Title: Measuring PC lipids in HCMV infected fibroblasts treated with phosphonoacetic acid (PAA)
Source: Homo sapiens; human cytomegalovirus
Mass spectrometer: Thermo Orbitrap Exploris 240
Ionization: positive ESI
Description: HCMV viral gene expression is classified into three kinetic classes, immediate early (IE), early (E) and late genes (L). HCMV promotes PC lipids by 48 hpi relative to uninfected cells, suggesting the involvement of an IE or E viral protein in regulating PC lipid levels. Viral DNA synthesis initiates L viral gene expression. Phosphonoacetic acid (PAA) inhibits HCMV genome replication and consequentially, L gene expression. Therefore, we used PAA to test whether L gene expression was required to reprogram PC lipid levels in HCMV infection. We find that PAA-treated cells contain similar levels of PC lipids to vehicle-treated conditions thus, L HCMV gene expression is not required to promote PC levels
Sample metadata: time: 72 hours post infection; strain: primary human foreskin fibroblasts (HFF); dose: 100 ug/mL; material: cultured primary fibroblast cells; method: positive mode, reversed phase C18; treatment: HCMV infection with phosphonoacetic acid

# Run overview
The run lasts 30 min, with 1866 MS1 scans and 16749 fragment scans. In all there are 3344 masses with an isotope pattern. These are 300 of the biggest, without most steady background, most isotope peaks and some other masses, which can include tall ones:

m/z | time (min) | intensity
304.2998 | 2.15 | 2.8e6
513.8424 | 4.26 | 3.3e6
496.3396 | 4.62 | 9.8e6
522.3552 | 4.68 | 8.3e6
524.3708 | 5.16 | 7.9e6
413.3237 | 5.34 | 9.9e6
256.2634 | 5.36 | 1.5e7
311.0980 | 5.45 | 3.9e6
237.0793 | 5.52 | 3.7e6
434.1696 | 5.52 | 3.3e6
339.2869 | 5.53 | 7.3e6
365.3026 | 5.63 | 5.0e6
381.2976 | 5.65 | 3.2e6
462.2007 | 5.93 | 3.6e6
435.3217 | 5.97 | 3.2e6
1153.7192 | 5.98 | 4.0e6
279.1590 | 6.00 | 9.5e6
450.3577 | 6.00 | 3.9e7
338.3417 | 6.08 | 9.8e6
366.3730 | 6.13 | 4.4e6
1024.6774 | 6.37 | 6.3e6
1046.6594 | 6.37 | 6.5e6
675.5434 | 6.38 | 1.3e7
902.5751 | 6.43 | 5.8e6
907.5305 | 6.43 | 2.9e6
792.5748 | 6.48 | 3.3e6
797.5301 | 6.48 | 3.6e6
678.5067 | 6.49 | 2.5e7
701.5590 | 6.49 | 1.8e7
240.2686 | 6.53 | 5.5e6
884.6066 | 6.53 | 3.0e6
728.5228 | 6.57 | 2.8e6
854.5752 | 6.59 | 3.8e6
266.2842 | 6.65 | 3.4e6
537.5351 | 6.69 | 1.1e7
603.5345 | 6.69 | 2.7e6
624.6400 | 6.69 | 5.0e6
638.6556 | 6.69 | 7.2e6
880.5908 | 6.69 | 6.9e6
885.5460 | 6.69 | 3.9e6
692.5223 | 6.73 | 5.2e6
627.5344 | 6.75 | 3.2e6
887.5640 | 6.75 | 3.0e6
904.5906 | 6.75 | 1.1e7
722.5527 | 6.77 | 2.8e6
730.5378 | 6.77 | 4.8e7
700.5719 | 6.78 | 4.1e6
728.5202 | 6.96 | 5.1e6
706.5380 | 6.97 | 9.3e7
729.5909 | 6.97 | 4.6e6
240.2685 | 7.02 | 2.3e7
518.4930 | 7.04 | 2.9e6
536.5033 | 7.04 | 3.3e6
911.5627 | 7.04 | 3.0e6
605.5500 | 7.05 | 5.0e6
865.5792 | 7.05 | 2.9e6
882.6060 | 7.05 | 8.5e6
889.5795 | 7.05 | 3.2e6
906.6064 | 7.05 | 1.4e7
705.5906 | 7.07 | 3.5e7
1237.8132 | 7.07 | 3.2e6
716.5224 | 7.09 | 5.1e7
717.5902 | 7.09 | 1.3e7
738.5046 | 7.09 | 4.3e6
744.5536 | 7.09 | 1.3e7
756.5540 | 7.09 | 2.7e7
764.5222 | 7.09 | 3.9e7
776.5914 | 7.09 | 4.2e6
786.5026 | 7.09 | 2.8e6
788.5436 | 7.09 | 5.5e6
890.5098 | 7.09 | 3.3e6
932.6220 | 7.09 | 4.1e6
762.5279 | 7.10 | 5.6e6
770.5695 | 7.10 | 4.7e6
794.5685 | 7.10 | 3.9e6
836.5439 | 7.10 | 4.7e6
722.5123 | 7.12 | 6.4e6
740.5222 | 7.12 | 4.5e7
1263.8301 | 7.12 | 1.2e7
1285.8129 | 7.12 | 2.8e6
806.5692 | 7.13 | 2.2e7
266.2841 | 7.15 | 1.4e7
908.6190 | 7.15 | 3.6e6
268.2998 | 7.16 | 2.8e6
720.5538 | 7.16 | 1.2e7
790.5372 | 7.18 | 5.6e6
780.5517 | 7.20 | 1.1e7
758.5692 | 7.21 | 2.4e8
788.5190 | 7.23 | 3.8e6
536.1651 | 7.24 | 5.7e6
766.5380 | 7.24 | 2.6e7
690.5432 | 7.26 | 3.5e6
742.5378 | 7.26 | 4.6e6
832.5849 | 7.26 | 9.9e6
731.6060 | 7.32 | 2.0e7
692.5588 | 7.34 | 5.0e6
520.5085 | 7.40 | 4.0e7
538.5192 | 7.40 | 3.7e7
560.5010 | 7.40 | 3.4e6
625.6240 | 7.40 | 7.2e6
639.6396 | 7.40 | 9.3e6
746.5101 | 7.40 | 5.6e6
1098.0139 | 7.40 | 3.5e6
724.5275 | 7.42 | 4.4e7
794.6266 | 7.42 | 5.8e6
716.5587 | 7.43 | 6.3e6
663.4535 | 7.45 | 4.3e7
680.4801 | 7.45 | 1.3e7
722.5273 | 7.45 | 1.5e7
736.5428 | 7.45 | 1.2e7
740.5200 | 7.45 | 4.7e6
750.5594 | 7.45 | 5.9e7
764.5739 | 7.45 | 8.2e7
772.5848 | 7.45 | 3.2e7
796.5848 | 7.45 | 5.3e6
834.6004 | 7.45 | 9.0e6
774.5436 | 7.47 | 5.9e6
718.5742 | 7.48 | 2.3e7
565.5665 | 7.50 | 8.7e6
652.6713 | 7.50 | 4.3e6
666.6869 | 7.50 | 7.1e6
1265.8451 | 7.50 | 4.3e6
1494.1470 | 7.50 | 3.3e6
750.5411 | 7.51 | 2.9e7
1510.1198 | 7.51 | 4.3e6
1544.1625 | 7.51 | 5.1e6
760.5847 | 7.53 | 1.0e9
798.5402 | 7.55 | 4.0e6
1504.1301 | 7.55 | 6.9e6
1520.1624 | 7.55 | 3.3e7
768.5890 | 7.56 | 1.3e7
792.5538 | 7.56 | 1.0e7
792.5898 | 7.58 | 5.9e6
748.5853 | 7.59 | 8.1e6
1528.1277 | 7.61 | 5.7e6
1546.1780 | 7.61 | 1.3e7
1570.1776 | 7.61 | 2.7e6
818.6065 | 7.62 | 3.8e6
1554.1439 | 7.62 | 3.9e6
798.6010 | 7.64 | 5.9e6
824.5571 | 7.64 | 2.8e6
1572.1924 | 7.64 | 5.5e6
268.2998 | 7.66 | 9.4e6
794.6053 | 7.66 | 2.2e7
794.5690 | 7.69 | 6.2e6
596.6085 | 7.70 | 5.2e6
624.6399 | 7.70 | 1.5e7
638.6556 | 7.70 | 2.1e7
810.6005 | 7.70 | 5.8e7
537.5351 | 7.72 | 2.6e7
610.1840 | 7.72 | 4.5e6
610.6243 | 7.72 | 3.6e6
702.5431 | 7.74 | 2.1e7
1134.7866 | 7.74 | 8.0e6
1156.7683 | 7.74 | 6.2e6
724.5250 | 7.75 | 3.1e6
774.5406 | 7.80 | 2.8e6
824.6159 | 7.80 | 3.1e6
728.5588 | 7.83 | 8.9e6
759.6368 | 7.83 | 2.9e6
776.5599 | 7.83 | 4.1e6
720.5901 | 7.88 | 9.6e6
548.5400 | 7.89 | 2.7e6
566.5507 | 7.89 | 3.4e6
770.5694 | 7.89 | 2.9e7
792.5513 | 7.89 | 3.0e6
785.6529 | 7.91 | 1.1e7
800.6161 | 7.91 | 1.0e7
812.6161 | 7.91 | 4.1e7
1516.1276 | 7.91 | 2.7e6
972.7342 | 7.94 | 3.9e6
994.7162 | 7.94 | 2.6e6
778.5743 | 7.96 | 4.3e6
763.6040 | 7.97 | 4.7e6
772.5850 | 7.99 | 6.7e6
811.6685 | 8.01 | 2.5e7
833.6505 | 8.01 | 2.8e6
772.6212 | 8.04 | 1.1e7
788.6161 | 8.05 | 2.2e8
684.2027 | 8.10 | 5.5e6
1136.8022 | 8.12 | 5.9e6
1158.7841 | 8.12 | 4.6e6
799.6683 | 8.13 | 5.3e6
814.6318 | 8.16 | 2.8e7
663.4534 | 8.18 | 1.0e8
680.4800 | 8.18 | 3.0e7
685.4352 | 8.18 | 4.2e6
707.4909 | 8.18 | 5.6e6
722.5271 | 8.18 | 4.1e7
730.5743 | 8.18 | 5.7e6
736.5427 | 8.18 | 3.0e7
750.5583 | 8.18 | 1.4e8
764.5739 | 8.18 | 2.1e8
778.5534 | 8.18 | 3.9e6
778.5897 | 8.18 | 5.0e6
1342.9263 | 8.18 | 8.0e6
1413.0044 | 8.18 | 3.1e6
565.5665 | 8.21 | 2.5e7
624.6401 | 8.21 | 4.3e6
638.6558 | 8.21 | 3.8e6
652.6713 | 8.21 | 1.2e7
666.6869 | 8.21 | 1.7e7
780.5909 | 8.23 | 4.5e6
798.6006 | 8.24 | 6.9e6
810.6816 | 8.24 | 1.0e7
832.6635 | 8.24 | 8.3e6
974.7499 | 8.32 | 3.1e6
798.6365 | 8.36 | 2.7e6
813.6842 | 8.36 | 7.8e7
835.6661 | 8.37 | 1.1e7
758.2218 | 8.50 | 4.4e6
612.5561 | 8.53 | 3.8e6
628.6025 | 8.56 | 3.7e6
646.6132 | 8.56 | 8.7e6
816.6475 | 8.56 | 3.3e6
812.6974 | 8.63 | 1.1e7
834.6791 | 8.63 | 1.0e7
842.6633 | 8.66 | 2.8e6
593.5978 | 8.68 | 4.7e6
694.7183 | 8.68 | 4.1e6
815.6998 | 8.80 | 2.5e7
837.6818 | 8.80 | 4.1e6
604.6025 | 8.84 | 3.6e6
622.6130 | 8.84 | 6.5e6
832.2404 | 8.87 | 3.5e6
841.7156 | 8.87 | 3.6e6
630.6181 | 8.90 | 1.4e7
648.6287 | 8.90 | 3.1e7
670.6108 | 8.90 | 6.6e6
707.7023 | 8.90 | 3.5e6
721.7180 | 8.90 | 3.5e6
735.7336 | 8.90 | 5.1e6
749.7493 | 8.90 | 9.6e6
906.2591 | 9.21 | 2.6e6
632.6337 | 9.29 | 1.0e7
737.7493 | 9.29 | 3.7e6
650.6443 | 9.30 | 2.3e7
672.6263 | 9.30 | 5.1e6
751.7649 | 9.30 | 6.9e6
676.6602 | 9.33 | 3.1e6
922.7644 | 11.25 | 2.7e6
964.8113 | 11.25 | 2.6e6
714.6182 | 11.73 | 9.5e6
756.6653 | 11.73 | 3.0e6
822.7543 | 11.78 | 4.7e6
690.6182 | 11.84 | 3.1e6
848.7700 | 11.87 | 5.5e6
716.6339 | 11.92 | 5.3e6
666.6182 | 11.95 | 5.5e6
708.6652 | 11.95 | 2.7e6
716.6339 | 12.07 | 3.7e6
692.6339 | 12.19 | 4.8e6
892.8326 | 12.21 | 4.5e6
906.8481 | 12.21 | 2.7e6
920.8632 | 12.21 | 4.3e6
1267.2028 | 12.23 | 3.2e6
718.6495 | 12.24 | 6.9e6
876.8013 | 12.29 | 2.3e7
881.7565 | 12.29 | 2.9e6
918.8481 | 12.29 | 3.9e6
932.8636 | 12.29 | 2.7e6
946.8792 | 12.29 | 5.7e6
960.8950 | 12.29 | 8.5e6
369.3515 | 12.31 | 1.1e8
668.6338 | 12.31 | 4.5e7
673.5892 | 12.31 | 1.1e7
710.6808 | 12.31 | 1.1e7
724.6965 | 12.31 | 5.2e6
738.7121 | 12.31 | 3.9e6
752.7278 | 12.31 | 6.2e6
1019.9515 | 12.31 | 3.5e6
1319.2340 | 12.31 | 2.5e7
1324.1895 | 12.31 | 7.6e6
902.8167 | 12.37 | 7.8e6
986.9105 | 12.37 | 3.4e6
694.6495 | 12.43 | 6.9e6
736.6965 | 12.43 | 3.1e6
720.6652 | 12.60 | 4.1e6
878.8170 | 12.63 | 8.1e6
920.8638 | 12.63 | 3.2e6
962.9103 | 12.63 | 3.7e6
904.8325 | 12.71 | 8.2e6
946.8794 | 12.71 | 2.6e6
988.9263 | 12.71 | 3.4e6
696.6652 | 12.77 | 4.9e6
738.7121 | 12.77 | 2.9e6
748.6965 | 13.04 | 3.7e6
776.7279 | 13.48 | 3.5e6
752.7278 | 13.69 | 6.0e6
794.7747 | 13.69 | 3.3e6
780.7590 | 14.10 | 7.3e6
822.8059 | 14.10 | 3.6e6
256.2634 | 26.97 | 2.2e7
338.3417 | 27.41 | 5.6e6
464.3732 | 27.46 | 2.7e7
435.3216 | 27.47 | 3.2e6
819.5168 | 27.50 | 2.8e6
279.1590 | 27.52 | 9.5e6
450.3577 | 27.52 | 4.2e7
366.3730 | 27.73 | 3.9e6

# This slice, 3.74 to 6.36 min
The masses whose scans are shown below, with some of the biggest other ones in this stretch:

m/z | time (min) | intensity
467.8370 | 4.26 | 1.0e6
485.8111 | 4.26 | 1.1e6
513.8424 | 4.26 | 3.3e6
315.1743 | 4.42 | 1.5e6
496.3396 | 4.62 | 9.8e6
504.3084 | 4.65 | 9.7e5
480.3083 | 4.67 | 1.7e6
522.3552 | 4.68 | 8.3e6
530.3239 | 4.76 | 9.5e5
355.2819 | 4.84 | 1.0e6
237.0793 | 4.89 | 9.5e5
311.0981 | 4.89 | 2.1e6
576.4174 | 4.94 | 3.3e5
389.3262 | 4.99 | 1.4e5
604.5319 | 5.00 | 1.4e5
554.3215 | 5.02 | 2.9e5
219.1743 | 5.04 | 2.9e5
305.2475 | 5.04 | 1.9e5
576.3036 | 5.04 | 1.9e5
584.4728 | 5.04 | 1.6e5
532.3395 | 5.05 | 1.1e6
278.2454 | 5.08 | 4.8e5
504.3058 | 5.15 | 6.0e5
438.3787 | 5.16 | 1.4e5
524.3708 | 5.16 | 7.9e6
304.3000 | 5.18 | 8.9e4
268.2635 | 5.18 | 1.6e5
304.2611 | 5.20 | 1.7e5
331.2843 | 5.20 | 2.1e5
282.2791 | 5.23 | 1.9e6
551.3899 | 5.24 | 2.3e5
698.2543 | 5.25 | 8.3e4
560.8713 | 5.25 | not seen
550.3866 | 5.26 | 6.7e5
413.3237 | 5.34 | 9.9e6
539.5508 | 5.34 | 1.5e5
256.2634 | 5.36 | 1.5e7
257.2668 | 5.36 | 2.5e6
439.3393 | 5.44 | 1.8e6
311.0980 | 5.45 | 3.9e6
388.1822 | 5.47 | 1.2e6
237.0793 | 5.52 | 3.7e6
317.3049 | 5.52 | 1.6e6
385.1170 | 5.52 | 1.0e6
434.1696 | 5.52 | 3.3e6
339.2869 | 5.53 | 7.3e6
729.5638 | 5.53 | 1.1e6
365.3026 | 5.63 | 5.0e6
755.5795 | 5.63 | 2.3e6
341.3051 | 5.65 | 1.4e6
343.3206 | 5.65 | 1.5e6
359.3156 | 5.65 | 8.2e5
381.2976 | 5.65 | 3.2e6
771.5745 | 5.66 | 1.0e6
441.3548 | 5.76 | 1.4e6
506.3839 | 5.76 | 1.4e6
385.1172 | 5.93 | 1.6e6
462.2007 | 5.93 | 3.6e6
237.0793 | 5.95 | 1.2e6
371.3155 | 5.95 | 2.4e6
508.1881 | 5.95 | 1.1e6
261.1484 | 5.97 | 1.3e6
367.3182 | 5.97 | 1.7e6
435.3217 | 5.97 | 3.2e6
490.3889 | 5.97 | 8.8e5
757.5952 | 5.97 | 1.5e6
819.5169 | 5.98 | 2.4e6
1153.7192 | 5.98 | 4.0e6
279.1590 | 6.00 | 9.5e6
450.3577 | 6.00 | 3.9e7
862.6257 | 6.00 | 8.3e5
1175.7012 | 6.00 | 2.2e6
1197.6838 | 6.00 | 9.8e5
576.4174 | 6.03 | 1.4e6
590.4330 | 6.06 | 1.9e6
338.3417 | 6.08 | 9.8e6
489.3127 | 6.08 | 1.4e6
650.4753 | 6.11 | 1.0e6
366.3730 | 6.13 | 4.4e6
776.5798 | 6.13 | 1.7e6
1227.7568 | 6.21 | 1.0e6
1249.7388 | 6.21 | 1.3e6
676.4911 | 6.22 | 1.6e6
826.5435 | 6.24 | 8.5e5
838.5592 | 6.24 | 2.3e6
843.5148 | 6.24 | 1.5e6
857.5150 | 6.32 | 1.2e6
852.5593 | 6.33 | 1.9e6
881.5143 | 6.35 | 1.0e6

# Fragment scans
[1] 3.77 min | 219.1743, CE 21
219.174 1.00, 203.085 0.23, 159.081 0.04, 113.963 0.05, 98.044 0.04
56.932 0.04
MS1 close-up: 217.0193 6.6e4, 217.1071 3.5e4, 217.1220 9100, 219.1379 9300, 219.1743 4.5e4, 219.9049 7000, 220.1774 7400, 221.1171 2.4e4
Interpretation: Best ion formula, uncertain: C15H23O+.

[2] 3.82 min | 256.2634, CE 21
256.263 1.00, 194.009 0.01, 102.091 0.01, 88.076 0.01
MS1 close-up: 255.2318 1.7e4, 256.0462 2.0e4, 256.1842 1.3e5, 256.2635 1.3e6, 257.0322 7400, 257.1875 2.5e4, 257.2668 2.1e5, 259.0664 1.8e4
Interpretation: The ion is C16H34NO+.

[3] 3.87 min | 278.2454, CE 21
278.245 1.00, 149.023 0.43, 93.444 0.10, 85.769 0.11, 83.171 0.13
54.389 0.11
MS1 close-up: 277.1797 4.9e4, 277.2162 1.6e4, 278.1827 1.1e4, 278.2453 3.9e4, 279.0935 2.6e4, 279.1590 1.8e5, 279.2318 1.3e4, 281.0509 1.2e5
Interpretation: The ion is C16H33NNaO+. This ion alone may not settle the call.

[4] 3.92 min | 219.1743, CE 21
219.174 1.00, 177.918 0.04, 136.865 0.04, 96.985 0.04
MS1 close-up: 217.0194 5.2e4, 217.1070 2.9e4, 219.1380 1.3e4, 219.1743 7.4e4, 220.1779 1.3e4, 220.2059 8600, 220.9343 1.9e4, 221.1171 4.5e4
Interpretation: Best ion formula, uncertain: C15H23O+. This scan alone may not settle the call.

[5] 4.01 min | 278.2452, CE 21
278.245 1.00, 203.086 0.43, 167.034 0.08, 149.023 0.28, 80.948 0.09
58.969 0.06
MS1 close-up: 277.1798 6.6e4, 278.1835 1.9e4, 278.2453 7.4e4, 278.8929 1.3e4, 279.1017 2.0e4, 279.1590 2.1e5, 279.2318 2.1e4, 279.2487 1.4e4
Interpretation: Best ion formula, uncertain: C16H33NNaO+. This ion alone may not settle the call.

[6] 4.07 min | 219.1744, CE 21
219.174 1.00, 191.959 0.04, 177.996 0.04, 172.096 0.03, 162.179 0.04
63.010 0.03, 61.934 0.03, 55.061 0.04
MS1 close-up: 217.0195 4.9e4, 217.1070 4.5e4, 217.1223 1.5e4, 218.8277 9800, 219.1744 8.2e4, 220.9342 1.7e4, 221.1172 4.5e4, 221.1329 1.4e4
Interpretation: Best ion formula, uncertain: C15H23O+. This scan alone may not settle the call.

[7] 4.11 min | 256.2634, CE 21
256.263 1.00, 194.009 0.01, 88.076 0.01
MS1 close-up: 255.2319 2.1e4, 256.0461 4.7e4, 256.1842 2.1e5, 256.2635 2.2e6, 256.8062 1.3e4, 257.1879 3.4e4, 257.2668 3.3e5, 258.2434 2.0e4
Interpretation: The ion is C16H34NO+. This scan alone may not settle the call.

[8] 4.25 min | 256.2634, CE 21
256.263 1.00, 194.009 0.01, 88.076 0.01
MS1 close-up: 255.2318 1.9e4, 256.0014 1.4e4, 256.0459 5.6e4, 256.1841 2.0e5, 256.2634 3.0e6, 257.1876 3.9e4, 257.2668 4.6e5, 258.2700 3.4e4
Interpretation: The ion is C16H34NO+. This scan alone may not settle the call.

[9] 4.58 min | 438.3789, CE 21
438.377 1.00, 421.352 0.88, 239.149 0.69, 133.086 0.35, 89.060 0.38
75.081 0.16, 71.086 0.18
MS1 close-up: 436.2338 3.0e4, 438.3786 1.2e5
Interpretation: Ion C23H52NO6+, likely [M+NH4]+ of C23H48O6; structure open. Class: Organooxygen compounds.
Structure candidates for C23H48O6 [M+NH4]+, most likely first: 2-[2-[2-[2-(2-tridecoxyethoxy)ethoxy]ethoxy]ethoxy]ethanol, CCCCCCCCCCCCCOCCOCCOCCOCCOCCO, p=0.16; CCCCCCCCCCCC(C)OCCOCCOCCOCCOCCO (in silico), p=0.08; CC(C)CC(C)CCCC(C)CCOCCOCCOCCOCCOCCO, p=0.03; not listed, p=0.73
Annotated peaks: 71.086 C5H11+; 75.081 C4H11O+; 239.149 C10H23O6+; 421.352 C23H49O6+ loss of NH3; 438.377 precursor

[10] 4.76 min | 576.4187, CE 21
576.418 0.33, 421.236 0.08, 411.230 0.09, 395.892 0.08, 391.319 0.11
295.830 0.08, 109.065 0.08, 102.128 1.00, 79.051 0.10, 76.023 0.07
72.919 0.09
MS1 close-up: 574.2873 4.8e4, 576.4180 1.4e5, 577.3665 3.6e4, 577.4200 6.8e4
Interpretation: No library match. No formula scored well.

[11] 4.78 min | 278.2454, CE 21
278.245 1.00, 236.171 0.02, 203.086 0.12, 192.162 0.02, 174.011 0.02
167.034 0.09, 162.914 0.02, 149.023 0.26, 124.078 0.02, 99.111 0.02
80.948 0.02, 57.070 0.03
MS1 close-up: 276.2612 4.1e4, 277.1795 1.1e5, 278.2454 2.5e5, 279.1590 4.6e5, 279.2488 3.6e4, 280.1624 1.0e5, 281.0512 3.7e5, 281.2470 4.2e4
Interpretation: The ion is C16H33NNaO+. This ion alone may not settle the call.

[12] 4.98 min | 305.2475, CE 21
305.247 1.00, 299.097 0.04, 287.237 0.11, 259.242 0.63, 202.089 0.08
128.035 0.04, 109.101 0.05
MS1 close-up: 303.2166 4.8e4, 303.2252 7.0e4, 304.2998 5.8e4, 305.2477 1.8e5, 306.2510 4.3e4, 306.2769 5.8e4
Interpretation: The ion is C20H33O2+. Class: Prenol lipids.
Annotated peaks: 109.101 C8H13+; 259.242 C19H31+ loss of CH2O2; 287.237 C20H31O+ loss of H2O; 305.247 precursor

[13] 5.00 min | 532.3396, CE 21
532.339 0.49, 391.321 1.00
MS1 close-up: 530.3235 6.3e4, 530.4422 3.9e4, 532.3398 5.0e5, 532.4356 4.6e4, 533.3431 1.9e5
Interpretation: Lipid: LPE 22:3 (C27H50NO7P, [M+H]+).
Annotated peaks: 391.321 C25H43O3+; 532.339 precursor

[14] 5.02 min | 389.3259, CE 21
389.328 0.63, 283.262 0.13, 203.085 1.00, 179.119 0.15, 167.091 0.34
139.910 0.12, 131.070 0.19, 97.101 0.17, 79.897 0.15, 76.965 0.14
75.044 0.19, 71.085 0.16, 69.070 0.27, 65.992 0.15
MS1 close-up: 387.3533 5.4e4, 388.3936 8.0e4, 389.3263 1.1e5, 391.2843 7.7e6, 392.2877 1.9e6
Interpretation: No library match. Ranked ion formulas (unconfirmed): C22H45O5+ 0.60. The first would be C22H44O5 as [M+H]+. Assuming C22H45O5+: assigned product ions: 283.262 C18H35O2+, 167.091 C6H15O5+, 131.070 C6H11O3+, 97.101 C7H13+, 75.044 C3H7O2+, 71.085 C5H11+, 69.070 C5H9+.

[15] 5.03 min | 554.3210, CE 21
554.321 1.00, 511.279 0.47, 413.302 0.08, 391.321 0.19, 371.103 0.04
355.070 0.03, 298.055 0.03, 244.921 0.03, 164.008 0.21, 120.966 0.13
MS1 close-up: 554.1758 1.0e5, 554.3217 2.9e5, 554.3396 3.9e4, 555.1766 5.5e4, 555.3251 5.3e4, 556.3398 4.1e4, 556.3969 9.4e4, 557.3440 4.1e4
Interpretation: Comes out with scan 13, and the two masses fit one molecule, C27H50NO7P, as [M+H]+ there and [M+Na]+ here. Probably PE O-22:3, C27H50NO7P, as [M+Na]+.
Annotated peaks: 164.008 C2H8NNaO4P+; 391.321 C25H43O3+; 413.302 C25H42NaO3+; 511.279 C25H45NaO7P+ loss of C2H5N; 554.321 precursor

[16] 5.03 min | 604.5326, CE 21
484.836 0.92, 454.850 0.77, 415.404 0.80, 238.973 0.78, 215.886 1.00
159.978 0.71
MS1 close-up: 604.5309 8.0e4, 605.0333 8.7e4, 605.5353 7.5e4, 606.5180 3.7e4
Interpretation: Likely inorganic or metal-containing ion. The spectrum may be mixed.

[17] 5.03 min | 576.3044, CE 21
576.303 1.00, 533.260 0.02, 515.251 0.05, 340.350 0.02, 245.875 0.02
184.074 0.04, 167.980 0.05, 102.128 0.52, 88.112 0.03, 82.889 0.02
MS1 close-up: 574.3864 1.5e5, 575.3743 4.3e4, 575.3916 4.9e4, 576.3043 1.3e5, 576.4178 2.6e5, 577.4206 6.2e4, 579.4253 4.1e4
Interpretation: Elutes with scan 13, and together they fit one molecule, C27H50NO7P, as [M+H]+ there and [M+2Na-H]+ here. From this scan alone: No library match. No formula scored well. The spectrum may be mixed.

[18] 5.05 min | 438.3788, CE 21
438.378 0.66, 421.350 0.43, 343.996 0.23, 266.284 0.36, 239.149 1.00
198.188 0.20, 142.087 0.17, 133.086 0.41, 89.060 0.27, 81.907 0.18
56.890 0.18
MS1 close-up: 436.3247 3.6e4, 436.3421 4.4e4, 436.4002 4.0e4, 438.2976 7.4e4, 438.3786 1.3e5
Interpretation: Ion C23H52NO6+, likely [M+NH4]+ of C23H48O6; structure open.
Structure candidates for C23H48O6 [M+NH4]+, most likely first: 2-[2-[2-[2-(2-tridecoxyethoxy)ethoxy]ethoxy]ethoxy]ethanol, CCCCCCCCCCCCCOCCOCCOCCOCCOCCO, p=0.15; CCCCCCCCCCCC(C)OCCOCCOCCOCCOCCO (in silico), p=0.08; CC(C)CC(C)CCCC(C)CCOCCOCCOCCOCCOCCO, p=0.03; not listed, p=0.74
Annotated peaks: 239.149 C10H23O6+; 438.378 precursor

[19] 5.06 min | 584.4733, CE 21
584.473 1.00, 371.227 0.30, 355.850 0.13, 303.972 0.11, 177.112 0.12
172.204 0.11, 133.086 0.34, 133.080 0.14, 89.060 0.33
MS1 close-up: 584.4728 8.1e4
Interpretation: [M+NH4]+ of C30H62O9; a weak lead is CCCCCCCCCCCCCCOCCOCCOCCOCCOCCOCCOCCOCCO or something close to it. Class: Organooxygen compounds.
Structure candidates for C30H62O9 [M+NH4]+, most likely first: CCCCCCCCCCCCCCOCCOCCOCCOCCOCCOCCOCCOCCO, p=0.34; not listed, p=0.66
Annotated peaks: 89.060 C4H9O2+; 133.086 C6H13O3+; 177.112 C8H17O4+; 371.227 C16H35O9+; 584.473 precursor

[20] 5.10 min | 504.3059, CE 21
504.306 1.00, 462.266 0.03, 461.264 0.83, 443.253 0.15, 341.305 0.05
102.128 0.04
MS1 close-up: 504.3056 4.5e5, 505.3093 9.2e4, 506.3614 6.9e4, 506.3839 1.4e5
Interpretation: [M+Na]+ of LPE 18:0, C23H48NO7P.
Annotated peaks: 102.128 C6H16N+; 341.305 C21H41O3+; 443.253 C21H41NaO6P+ loss of C2H7NO; 461.264 C21H43NaO7P+ loss of C2H5N; 504.306 precursor

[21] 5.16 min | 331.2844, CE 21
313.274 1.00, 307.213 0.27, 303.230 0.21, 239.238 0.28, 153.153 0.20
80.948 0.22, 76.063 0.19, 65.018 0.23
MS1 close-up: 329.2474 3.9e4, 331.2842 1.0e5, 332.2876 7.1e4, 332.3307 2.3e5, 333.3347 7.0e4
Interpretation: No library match. No formula scored well. Mass differences fit H2O to 313.274.

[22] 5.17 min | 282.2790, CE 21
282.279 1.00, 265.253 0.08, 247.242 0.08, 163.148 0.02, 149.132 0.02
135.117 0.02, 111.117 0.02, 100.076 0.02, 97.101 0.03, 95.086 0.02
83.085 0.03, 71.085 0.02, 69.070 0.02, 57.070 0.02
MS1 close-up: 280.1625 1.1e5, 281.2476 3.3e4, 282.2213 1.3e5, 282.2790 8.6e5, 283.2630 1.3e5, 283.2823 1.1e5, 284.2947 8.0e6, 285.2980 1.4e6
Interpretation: The ion is C18H36NO+.
Annotated peaks: 57.070 C4H9+; 69.070 C5H9+; 71.085 C5H11+; 83.085 C6H11+; 95.086 C7H11+; 97.101 C7H13+; 100.076 C5H10NO+; 111.117 C8H15+; 135.117 C10H15+; 149.132 C11H17+; 247.242 C18H31+ loss of H2O + NH3; 265.253 C18H33O+ loss of NH3; 282.279 precursor

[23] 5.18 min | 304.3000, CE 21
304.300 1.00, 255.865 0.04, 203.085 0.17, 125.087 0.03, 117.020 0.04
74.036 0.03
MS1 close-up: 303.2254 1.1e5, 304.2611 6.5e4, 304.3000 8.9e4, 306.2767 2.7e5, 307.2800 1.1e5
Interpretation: Best ion formula, uncertain: C21H38N+.

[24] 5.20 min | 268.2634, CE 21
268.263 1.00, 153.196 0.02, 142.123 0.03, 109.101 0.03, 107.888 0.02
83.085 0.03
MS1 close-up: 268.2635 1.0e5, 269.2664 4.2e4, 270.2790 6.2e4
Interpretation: The ion is C17H34NO+.
Structure candidates for C17H33NO [M+H]+, most likely first: CCCCCC1C(CC)CC(CCO)C2CCCN12, p=0.11; N-tetradecylprop-2-enamide, C=CC(=O)NCCCCCCCCCCCCCC, p=0.06; not listed, p=0.83
Annotated peaks: 83.085 C6H11+; 109.101 C8H13+; 142.123 C8H16NO+; 268.263 precursor

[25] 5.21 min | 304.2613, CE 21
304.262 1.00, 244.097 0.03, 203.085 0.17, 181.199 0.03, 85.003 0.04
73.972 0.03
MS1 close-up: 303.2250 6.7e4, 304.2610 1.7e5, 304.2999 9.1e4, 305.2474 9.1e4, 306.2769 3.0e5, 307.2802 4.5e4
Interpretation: The ion is C18H35NNaO+. This ion alone may not settle the call.

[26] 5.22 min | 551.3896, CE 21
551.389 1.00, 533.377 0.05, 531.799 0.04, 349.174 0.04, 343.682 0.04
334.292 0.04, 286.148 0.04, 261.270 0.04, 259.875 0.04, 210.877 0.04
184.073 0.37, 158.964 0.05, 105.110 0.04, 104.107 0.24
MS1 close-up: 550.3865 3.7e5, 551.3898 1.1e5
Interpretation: A weak lead: LPC 20:1 or its isomer PC O-20:1, C28H56NO7P, [M+H]+. What was isolated is the M+1 isotope of that ion.

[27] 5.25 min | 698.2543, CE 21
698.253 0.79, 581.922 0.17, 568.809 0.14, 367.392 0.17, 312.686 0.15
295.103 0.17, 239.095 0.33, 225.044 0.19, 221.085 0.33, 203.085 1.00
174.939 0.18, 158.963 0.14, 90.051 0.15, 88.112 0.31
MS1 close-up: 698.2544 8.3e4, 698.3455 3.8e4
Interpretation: Likely siloxane background ion. This scan alone may not settle the call.

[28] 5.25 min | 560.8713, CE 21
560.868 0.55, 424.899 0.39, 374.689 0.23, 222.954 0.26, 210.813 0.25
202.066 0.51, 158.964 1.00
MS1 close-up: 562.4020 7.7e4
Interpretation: Likely inorganic or metal-containing ion.

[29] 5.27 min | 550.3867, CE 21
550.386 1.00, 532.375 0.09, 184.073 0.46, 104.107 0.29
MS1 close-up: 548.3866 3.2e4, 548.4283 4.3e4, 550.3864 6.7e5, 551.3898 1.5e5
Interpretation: [M+H]+ of LPC 20:1, C28H56NO7P (rule-based lipid annotation).
Annotated peaks: 104.107 C5H14NO+; 184.073 C5H15NO4P+; 532.375 C28H55NO6P+ loss of H2O; 550.386 precursor

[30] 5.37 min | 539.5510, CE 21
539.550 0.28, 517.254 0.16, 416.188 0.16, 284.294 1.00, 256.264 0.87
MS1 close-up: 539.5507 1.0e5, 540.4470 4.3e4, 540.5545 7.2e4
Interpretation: Best ion formula, uncertain: C34H71N2O2+.
Annotated peaks: 256.264 C16H34NO+; 284.294 C18H38NO+; 539.550 precursor

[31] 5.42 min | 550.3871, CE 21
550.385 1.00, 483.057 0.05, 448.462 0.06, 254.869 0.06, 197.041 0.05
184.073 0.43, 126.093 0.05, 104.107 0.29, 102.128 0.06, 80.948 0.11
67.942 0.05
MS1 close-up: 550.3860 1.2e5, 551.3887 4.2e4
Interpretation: Fragments are those of a lysophosphatidylcholine. Mass fits LPC 20:1, C28H56NO7P, as [M+H]+. Double-bond position and branching are not determined.
Annotated peaks: 102.128 C6H16N+; 104.107 C5H14NO+; 184.073 C5H15NO4P+; 550.385 precursor

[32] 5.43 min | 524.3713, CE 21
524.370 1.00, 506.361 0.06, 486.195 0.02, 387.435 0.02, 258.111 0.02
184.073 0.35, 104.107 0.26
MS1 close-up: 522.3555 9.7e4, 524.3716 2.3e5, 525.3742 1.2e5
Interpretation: LPC 18:0, C26H54NO7P, [M+H]+; lysophosphatidylcholine by its class-specific fragments.
Annotated peaks: 104.107 C5H14NO+; 184.073 C5H15NO4P+; 258.111 C8H21NO6P+; 506.361 C26H53NO6P+ loss of H2O; 524.370 precursor

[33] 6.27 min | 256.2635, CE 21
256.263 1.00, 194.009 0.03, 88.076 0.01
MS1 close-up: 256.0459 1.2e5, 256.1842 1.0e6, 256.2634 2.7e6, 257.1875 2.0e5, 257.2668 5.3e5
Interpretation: The ion is C16H34NO+. This scan alone may not settle the call.

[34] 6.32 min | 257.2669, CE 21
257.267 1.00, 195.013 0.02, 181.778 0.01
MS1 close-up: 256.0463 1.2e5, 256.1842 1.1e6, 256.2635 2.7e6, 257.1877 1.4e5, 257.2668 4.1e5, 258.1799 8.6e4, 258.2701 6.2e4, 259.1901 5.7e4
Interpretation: Best ion formula, uncertain: C16H34NO+. What was isolated is the M+1 isotope of that ion.

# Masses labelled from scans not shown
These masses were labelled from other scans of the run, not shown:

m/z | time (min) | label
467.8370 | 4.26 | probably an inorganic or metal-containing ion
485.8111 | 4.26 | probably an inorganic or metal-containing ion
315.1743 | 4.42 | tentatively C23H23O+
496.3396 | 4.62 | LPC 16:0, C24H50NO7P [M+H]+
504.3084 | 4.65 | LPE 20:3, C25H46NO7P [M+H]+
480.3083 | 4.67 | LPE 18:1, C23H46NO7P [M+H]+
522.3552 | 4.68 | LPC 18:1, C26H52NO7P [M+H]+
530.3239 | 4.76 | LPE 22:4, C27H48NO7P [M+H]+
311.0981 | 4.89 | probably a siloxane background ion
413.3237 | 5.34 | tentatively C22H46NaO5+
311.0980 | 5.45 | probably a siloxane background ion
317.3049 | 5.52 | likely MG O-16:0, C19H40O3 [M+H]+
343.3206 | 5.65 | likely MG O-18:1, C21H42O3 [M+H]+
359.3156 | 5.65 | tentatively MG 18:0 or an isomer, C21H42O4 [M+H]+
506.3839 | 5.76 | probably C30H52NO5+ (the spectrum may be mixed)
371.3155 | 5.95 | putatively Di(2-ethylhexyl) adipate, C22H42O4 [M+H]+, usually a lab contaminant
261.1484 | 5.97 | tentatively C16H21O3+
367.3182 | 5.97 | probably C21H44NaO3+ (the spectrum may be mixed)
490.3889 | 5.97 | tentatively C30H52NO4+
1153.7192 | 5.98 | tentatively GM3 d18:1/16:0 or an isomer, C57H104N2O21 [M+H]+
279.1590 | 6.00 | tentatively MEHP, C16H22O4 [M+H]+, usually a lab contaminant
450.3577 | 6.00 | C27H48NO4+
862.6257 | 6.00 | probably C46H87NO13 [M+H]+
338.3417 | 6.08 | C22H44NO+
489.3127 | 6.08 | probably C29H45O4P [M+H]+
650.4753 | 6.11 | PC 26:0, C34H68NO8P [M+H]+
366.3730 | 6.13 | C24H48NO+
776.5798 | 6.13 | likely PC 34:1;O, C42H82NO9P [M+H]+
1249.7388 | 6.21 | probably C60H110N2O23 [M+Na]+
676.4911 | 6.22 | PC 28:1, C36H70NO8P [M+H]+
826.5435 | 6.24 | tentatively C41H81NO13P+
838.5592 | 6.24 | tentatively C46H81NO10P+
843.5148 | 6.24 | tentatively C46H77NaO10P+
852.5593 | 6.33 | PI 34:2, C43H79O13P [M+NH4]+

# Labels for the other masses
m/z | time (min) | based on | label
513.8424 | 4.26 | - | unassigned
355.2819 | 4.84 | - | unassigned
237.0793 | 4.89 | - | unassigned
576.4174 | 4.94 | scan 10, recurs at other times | unassigned (perhaps background, or a peak's tail)
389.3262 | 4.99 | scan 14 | unassigned
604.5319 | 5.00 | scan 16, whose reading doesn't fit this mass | unassigned
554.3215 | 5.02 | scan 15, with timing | probably [M+Na]+ of the molecule that gives 532.3395 (LPE 22:3)
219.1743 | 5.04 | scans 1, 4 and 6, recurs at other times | tentatively C15H23O+ (perhaps background, or a peak's tail)
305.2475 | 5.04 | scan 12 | C20H33O2+
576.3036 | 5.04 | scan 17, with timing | probably [M+2Na-H]+ of the molecule that gives 532.3395 (LPE 22:3)
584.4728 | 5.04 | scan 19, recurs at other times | tentatively CCCCCCCCCCCCCCOCCOCCOCCOCCOCCOCCOCCOCCO or an isomer, C30H62O9 [M+NH4]+, usually a lab contaminant (perhaps background, or a peak's tail)
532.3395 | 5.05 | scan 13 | LPE 22:3, C27H50NO7P [M+H]+
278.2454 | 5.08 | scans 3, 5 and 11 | probably C16H33NNaO+
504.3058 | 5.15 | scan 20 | LPE 18:0, C23H48NO7P [M+Na]+
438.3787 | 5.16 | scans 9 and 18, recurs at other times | probably C23H48O6 [M+NH4]+ (perhaps background, or a peak's tail)
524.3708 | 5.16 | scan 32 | LPC 18:0, C26H54NO7P [M+H]+
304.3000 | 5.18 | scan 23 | tentatively C21H38N+
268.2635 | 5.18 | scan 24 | C17H34NO+
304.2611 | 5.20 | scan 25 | probably C18H35NNaO+
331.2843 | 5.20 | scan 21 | unassigned
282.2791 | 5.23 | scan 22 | C18H36NO+
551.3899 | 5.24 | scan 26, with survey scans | probably an isotope peak of 550.3866
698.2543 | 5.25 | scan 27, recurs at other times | probably a siloxane background ion (perhaps background, or a peak's tail)
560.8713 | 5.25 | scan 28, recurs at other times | probably an inorganic or metal-containing ion (not in the survey scan, so doubtful) (perhaps background, or a peak's tail)
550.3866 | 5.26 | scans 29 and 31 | LPC 20:1, C28H56NO7P [M+H]+
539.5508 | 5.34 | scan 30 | tentatively C34H71N2O2+
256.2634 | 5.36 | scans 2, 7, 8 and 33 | probably C16H34NO+
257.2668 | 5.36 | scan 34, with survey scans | probably an isotope peak of 256.2634
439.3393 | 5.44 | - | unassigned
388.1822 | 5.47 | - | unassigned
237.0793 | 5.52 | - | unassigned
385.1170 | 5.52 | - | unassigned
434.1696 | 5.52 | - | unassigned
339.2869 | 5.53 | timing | probably [M+Na]+ of the molecule that gives 317.3049 (likely MG O-16:0)
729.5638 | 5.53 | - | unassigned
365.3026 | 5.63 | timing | probably [M+Na]+ of the molecule that gives 343.3206 (likely MG O-18:1)
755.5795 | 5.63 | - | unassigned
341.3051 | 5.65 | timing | probably [M+H-H2O]+ of the molecule that gives 359.3156 (tentatively MG 18:0 or an isomer)
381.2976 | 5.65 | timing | probably [M+Na]+ of the molecule that gives 359.3156 (tentatively MG 18:0 or an isomer)
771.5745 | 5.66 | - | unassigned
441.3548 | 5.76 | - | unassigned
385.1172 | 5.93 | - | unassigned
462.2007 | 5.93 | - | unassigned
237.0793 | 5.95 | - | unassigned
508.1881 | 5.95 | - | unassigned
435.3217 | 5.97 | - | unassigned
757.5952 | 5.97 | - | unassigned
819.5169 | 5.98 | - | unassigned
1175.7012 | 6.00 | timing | probably [M+Na]+ of the molecule that gives 1153.7192 (tentatively GM3 d18:1/16:0 or an isomer)
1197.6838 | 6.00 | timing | probably [M+2Na-H]+ of the molecule that gives 1153.7192 (tentatively GM3 d18:1/16:0 or an isomer)
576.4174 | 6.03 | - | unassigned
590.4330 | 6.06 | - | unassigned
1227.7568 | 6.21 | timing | probably [M+H]+ of the molecule that gives 1249.7388 (C60H110N2O23)
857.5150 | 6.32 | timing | probably [M+Na]+ of the molecule that gives 852.5593 (PI 34:2)
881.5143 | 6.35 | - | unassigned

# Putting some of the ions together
- At 5.05 min, 3 masses probably come from one molecule, LPE 22:3 (C27H50NO7P): 532.3395 [M+H]+, 554.3215 [M+Na]+ and 576.3036 [M+2Na-H]+.
- At 5.52 min, 2 masses probably come from one molecule, likely MG O-16:0 (C19H40O3): 317.3049 [M+H]+ and 339.2869 [M+Na]+.
- At 5.65 min, 2 masses probably come from one molecule, likely MG O-18:1 (C21H42O3): 343.3206 [M+H]+ and 365.3026 [M+Na]+.
- At 5.65 min, 3 masses probably come from one molecule, tentatively MG 18:0 or an isomer (C21H42O4): 359.3156 [M+H]+, 381.2976 [M+Na]+ and 341.3051 [M+H-H2O]+.
- At 5.98 min, 3 masses probably come from one molecule, tentatively GM3 d18:1/16:0 or an isomer (C57H104N2O21): 1153.7192 [M+H]+, 1175.7012 [M+Na]+ and 1197.6838 [M+2Na-H]+.
- At 6.21 min, 2 masses probably come from one molecule, C60H110N2O23: 1249.7388 [M+Na]+ and 1227.7568 [M+H]+.
- At 6.33 min, 2 masses probably come from one molecule, PI 34:2 (C43H79O13P): 852.5593 [M+NH4]+ and 857.5150 [M+Na]+.